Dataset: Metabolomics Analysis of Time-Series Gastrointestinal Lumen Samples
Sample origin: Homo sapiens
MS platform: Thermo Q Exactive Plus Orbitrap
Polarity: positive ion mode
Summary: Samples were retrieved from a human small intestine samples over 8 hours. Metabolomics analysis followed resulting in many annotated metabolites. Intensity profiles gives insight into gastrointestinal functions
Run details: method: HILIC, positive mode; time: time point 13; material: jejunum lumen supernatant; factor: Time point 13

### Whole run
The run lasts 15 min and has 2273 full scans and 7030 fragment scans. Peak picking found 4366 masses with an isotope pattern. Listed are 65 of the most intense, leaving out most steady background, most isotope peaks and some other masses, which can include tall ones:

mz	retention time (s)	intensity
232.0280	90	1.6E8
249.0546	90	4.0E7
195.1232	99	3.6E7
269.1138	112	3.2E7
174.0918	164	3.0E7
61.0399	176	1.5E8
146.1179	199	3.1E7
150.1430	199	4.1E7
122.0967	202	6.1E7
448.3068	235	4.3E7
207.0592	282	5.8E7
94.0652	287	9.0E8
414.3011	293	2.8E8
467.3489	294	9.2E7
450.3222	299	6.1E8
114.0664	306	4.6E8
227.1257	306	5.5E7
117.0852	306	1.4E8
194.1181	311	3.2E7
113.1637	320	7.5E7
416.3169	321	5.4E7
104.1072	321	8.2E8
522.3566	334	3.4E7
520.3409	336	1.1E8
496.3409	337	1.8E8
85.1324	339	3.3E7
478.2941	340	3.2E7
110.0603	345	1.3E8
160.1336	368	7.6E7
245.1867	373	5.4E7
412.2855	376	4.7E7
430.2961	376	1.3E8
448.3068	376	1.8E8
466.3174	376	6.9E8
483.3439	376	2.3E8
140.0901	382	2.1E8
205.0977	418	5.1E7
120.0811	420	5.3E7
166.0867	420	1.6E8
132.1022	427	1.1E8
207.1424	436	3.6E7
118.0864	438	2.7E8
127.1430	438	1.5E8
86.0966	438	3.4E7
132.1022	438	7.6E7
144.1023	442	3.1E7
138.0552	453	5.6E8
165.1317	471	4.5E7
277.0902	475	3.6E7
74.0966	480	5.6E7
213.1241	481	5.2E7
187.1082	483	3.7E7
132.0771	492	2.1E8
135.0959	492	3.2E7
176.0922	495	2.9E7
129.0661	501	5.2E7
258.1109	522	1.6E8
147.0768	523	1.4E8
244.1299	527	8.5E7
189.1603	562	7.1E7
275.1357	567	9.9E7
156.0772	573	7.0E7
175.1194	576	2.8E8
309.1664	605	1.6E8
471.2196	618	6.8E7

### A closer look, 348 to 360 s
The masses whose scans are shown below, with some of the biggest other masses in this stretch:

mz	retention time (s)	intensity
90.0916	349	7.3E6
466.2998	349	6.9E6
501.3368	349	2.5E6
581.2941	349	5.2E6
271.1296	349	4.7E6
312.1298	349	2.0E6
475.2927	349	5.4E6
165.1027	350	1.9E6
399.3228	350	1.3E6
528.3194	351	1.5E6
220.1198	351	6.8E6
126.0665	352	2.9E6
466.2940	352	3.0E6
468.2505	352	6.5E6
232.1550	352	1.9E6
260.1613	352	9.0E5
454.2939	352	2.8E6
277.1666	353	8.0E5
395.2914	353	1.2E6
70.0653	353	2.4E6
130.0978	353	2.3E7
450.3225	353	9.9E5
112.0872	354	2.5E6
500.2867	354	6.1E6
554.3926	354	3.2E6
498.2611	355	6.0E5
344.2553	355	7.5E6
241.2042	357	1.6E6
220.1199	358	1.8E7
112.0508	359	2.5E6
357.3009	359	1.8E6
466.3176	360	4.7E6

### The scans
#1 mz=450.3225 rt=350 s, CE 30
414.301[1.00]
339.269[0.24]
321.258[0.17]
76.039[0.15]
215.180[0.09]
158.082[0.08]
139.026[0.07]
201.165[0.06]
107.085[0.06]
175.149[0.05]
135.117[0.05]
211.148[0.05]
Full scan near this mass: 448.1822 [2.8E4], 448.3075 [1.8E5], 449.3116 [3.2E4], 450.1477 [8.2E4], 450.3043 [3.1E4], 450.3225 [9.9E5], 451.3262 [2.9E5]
Glycoursodeoxycholic acid, C26H43NO5, [M+H]+, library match (level 2). SMILES CC(CCC(=O)NCC(=O)O)C1CCC2C3C(O)CC4CC(O)CCC4(C)C3CCC12C Could also be glycodeoxycholic acid (CC(CCC(=O)NCC(=O)O)C1CCC2C3CCC4CC(O)CCC4(C)C3CC(O)C12C). Belongs to Steroids and steroid derivatives.
Peaks:
  414.301 C26H40NO3+ (loss of 2 H2O)
  339.269 C24H35O+
  321.258 C24H33+
  215.180 C16H23+
  211.148 C16H19+
  201.165 C15H21+
  175.149 C13H19+
  158.082 C7H12NO3+
  135.117 C10H15+
  107.085 C8H11+
  76.039 C2H6NO2+

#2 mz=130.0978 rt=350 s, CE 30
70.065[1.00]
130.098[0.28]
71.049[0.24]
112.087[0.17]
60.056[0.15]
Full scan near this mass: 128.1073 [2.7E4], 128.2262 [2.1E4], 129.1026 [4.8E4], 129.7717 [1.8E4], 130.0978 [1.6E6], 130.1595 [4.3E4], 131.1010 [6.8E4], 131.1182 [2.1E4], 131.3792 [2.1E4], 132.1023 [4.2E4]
Ion C5H12N3O+, likely [M+H]+ of C5H11N3O; structure open. Estimated probability 0.88.
Peaks:
  130.098 precursor
  112.087 C5H10N3+ (loss of H2O)
  71.049 C4H7O+ (loss of CH5N3)
  70.065 C4H8N+ (loss of CH4N2O)
Structure candidates for C5H11N3O [M+H]+, most likely first:
  4-guanidinobutanal, N=C(N)NCCCC=O 24%
  2-hydroxypyrrolidine-1-carboximidamide, N=C(N)N1CCCC1O 15%
  none of these 61%

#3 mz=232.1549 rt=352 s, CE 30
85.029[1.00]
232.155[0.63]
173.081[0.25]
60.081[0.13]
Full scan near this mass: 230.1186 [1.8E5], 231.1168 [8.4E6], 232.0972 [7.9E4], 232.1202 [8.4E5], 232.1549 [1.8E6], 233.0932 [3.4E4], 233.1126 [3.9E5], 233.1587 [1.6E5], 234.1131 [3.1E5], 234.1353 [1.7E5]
Level 3: CAR 4:0 | C11H21NO4 | [M+H]+. The spectrum gives chain length, not branching or attachment site.
Peaks:
  232.155 precursor
  173.081 C8H13O4+ (loss of C3H9N)
  85.029 C4H5O2+ (loss of C7H17NO2)
  60.081 C3H10N+ (loss of C8H12O4)

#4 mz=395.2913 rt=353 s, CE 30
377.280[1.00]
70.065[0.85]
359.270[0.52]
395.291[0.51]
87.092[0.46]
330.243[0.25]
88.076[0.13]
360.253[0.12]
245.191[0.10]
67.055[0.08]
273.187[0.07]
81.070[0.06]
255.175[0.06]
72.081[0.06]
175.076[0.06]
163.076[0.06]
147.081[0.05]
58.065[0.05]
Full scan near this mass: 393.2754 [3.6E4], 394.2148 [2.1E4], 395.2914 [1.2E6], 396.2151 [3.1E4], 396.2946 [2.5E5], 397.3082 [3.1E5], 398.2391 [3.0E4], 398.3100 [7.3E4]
Ion C22H39N2O4+, likely [M+H]+ of C22H38N2O4; structure open. Estimated probability 0.84.
Peaks:
  395.291 precursor
  377.280 C22H37N2O3+ (loss of H2O)
  359.270 C22H35N2O2+ (loss of 2 H2O)
  330.243 C21H32NO2+
  245.191 C17H25O+ (loss of C5H14N2O3)
  175.076 C11H11O2+
  163.076 C10H11O2+
  147.081 C10H11O+
  88.076 C4H10NO+
  87.092 C4H11N2+
  81.070 C6H9+
  72.081 C4H10N+
  70.065 C4H8N+
  67.055 C5H7+
  58.065 C3H8N+

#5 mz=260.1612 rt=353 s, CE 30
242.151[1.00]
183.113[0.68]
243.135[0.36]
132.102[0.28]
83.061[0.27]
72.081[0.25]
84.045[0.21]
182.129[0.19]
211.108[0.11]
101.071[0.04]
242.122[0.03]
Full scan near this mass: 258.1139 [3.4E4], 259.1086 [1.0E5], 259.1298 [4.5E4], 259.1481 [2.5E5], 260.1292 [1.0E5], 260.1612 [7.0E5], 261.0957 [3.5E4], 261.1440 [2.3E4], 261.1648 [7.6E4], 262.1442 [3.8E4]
Ion C11H22N3O4+, likely [M+H]+ of C11H21N3O4; structure open. Estimated probability 0.99. Likely class: Carboxylic acids and derivatives.
Peaks:
  243.135 C11H19N2O4+ (loss of NH3)
  242.151 C11H20N3O3+ (loss of H2O)
  211.108 C10H15N2O3+
  183.113 C9H15N2O2+ (loss of C2H7NO2)
  182.129 C9H16N3O+ (loss of C2H6O3)
  132.102 C6H14NO2+ (loss of C5H8N2O2)
  84.045 C4H6NO+ (loss of C7H16N2O3)
  83.061 C4H7N2+ (loss of C7H15NO4)
  72.081 C4H10N+ (loss of C7H12N2O4)
Structure candidates for C11H21N3O4 [M+H]+, most likely first:
  COC(=O)C(NC(=O)C(N)CCC(N)=O)C(C)C (in silico) 12%
  none of these 88%

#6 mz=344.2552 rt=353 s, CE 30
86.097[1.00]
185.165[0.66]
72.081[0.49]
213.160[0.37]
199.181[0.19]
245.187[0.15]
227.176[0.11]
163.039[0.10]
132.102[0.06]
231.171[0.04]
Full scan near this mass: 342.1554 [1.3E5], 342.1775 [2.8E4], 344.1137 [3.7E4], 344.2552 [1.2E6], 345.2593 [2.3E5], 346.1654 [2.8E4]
[M+H]+ of C17H33N3O4; a weak lead is Val-Leu-Ile, CCC(C)C(NC(=O)C(CC(C)C)NC(=O)C(N)C(C)C)C(=O)O or something close to it. Estimated probability 0.51. Likely class: Polypeptides.
Peaks:
  245.187 C12H25N2O3+ (loss of C5H9NO)
  227.176 C12H23N2O2+ (loss of C5H11NO2)
  213.160 C11H21N2O2+ (loss of C6H13NO2)
  199.181 C11H23N2O+ (loss of C6H11NO3)
  185.165 C10H21N2O+ (loss of C7H13NO3)
  163.039 C9H7O3+
  132.102 C6H14NO2+
  86.097 C5H12N+
  72.081 C4H10N+

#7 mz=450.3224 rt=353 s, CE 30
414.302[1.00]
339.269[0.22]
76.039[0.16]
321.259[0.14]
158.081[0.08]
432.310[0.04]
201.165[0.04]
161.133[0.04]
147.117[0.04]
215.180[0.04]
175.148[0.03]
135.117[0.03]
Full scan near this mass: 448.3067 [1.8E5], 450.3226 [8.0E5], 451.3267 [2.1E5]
C26H43NO5, seen as [M+H]+. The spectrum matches Glycoursodeoxycholic acid, CC(CCC(=O)NCC(=O)O)C1CCC2C3C(O)CC4CC(O)CCC4(C)C3CCC12C (MSI level 2). Ambiguous: glycodeoxycholic acid (CC(CCC(=O)NCC(=O)O)C1CCC2C3CCC4CC(O)CCC4(C)C3CC(O)C12C) fits too. Belongs to Steroids and steroid derivatives.
Peaks:
  414.302 C26H40NO3+ (loss of 2 H2O)
  339.269 C24H35O+
  321.259 C24H33+
  215.180 C16H23+
  201.165 C15H21+
  175.148 C13H19+
  161.133 C12H17+
  158.081 C7H12NO3+
  76.039 C2H6NO2+

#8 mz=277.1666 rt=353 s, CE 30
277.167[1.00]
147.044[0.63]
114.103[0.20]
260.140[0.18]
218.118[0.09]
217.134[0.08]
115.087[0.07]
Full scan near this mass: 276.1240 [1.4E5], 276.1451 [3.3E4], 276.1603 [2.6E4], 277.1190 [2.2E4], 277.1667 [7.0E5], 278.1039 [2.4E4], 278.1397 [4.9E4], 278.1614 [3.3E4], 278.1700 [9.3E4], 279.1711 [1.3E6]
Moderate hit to Coumaroyl agmatine, NC(N)=NCCCCNC(=O)C=Cc1ccc(O)cc1; C14H20N4O2 as [M+H]+. The formula is firmer than the structure. Compound class: Phenylpropanoids and polyketides > Cinnamic acids and derivatives.
Peaks:
  277.167 precursor
  260.140 C14H18N3O2+ (loss of NH3)
  218.118 C13H16NO2+ (loss of CH5N3)
  217.134 C13H17N2O+ (loss of CH4N2O)
  147.044 C9H7O2+ (loss of C5H14N4)
  115.087 C5H11N2O+ (loss of C9H10N2O)
  114.103 C5H12N3+ (loss of C9H9NO2)

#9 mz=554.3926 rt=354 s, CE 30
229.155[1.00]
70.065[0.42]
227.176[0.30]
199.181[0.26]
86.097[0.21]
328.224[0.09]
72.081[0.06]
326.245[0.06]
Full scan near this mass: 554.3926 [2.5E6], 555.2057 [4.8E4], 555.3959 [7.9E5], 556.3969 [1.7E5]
Ion C28H52N5O6+, likely [M+H]+ of C28H51N5O6; structure open. Estimated probability 0.97. Likely class: Polypeptides.
Peaks:
  328.224 C16H30N3O4+
  326.245 C17H32N3O3+
  229.155 C11H21N2O3+
  227.176 C12H23N2O2+
  199.181 C11H23N2O+
  86.097 C5H12N+
  72.081 C4H10N+
  70.065 C4H8N+

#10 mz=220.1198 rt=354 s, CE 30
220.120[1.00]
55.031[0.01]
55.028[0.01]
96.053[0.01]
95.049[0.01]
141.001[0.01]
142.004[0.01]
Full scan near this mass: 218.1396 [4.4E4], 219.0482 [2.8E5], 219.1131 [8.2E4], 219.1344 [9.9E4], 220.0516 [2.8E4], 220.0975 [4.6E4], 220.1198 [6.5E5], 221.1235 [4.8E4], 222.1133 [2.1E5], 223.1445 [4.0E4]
The ion is C10H14N5O+. A better scan would help confirm this.

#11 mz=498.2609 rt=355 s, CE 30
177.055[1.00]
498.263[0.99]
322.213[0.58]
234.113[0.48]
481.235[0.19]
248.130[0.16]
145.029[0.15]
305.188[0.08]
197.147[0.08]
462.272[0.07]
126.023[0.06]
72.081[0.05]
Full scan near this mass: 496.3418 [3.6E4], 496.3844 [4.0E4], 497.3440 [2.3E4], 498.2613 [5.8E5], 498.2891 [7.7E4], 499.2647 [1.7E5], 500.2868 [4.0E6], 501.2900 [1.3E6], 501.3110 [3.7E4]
The ion is C27H36N3O6+. Estimated probability 1.00. Likely class: Phenols.
Peaks:
  498.263 precursor
  481.235 C27H33N2O6+ (loss of NH3)
  322.213 C17H28N3O3+ (loss of C10H8O3)
  248.130 C14H18NO3+
  234.113 C13H16NO3+
  177.055 C10H9O3+
  145.029 C9H5O2+
  72.081 C4H10N+

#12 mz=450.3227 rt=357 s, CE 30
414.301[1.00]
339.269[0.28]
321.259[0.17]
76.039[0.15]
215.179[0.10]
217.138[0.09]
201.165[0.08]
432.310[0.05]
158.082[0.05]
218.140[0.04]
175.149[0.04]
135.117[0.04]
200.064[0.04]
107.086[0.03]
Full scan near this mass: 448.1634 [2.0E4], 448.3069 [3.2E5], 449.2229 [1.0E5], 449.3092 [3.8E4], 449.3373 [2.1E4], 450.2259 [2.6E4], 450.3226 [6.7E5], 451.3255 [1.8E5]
Neutral formula C26H43NO5 ([M+H]+); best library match Glycoursodeoxycholic acid, SMILES CC(CCC(=O)NCC(=O)O)C1CCC2C3C(O)CC4CC(O)CCC4(C)C3CCC12C. Ambiguous: glycodeoxycholic acid (CC(CCC(=O)NCC(=O)O)C1CCC2C3CCC4CC(O)CCC4(C)C3CC(O)C12C) fits too. (Lipids and lipid-like molecules / Steroids and steroid derivatives).
Peaks:
  414.301 C26H40NO3+ (loss of 2 H2O)
  339.269 C24H35O+
  321.259 C24H33+
  215.179 C16H23+
  201.165 C15H21+
  175.149 C13H19+
  158.082 C7H12NO3+
  76.039 C2H6NO2+

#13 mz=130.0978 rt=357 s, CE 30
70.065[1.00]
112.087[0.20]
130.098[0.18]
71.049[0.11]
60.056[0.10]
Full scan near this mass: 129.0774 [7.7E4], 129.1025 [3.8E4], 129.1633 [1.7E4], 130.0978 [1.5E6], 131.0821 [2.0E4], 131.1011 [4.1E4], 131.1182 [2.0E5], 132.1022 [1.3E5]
Ion C5H12N3O+, likely [M+H]+ of C5H11N3O; structure open. Estimated probability 0.88.
Peaks:
  130.098 precursor
  112.087 C5H10N3+ (loss of H2O)
  71.049 C4H7O+ (loss of CH5N3)
  70.065 C4H8N+ (loss of CH4N2O)
Structure candidates for C5H11N3O [M+H]+, most likely first:
  4-guanidinobutanal, N=C(N)NCCCC=O 24%
  2-hydroxypyrrolidine-1-carboximidamide, N=C(N)N1CCCC1O 15%
  none of these 61%

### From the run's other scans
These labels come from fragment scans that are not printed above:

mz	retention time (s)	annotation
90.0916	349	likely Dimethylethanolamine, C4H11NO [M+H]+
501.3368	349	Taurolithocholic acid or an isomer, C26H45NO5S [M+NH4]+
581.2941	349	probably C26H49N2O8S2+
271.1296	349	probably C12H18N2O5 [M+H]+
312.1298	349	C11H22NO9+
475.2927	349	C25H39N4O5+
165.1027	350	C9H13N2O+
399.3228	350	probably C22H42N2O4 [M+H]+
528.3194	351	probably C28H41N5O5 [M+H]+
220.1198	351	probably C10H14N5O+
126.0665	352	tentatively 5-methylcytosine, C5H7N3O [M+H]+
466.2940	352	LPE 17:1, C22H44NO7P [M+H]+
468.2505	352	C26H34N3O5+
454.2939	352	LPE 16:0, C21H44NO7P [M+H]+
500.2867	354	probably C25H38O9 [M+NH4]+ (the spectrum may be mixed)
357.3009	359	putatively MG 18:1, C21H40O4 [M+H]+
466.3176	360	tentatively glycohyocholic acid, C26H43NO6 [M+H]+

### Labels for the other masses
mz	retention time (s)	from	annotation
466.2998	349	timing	probably [M+H-H2O]+ of the molecule that gives 501.3368 (Taurolithocholic acid or an isomer)
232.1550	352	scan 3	CAR 4:0, C11H21NO4 [M+H]+
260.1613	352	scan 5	probably C11H21N3O4 [M+H]+
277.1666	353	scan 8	tentatively Coumaroyl agmatine or an isomer, C14H20N4O2 [M+H]+
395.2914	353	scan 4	probably C22H38N2O4 [M+H]+
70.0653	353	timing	probably an in-source fragment of the molecule that gives 130.0978 (C5H11N3O)
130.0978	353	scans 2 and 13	probably C5H11N3O [M+H]+
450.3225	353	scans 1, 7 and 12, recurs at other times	putatively Glycoursodeoxycholic acid or an isomer, C26H43NO5 [M+H]+ (perhaps background, or a peak's tail)
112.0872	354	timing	probably [M+H-H2O]+ of the molecule that gives 130.0978 (C5H11N3O)
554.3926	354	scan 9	probably C28H51N5O6 [M+H]+
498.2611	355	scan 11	C27H36N3O6+
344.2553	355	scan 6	tentatively Val-Leu-Ile or an isomer, C17H33N3O4 [M+H]+
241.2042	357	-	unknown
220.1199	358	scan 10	probably C10H14N5O+
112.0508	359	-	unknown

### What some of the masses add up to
- At 349 s, 2 masses probably come from one molecule, Taurolithocholic acid or an isomer (C26H45NO5S): 501.3368 [M+NH4]+ and 466.2998 [M+H-H2O]+.
- At 353 s, 3 masses probably come from one molecule, C5H11N3O: 130.0978 [M+H]+, 112.0872 [M+H-H2O]+ and 70.0653 fragment.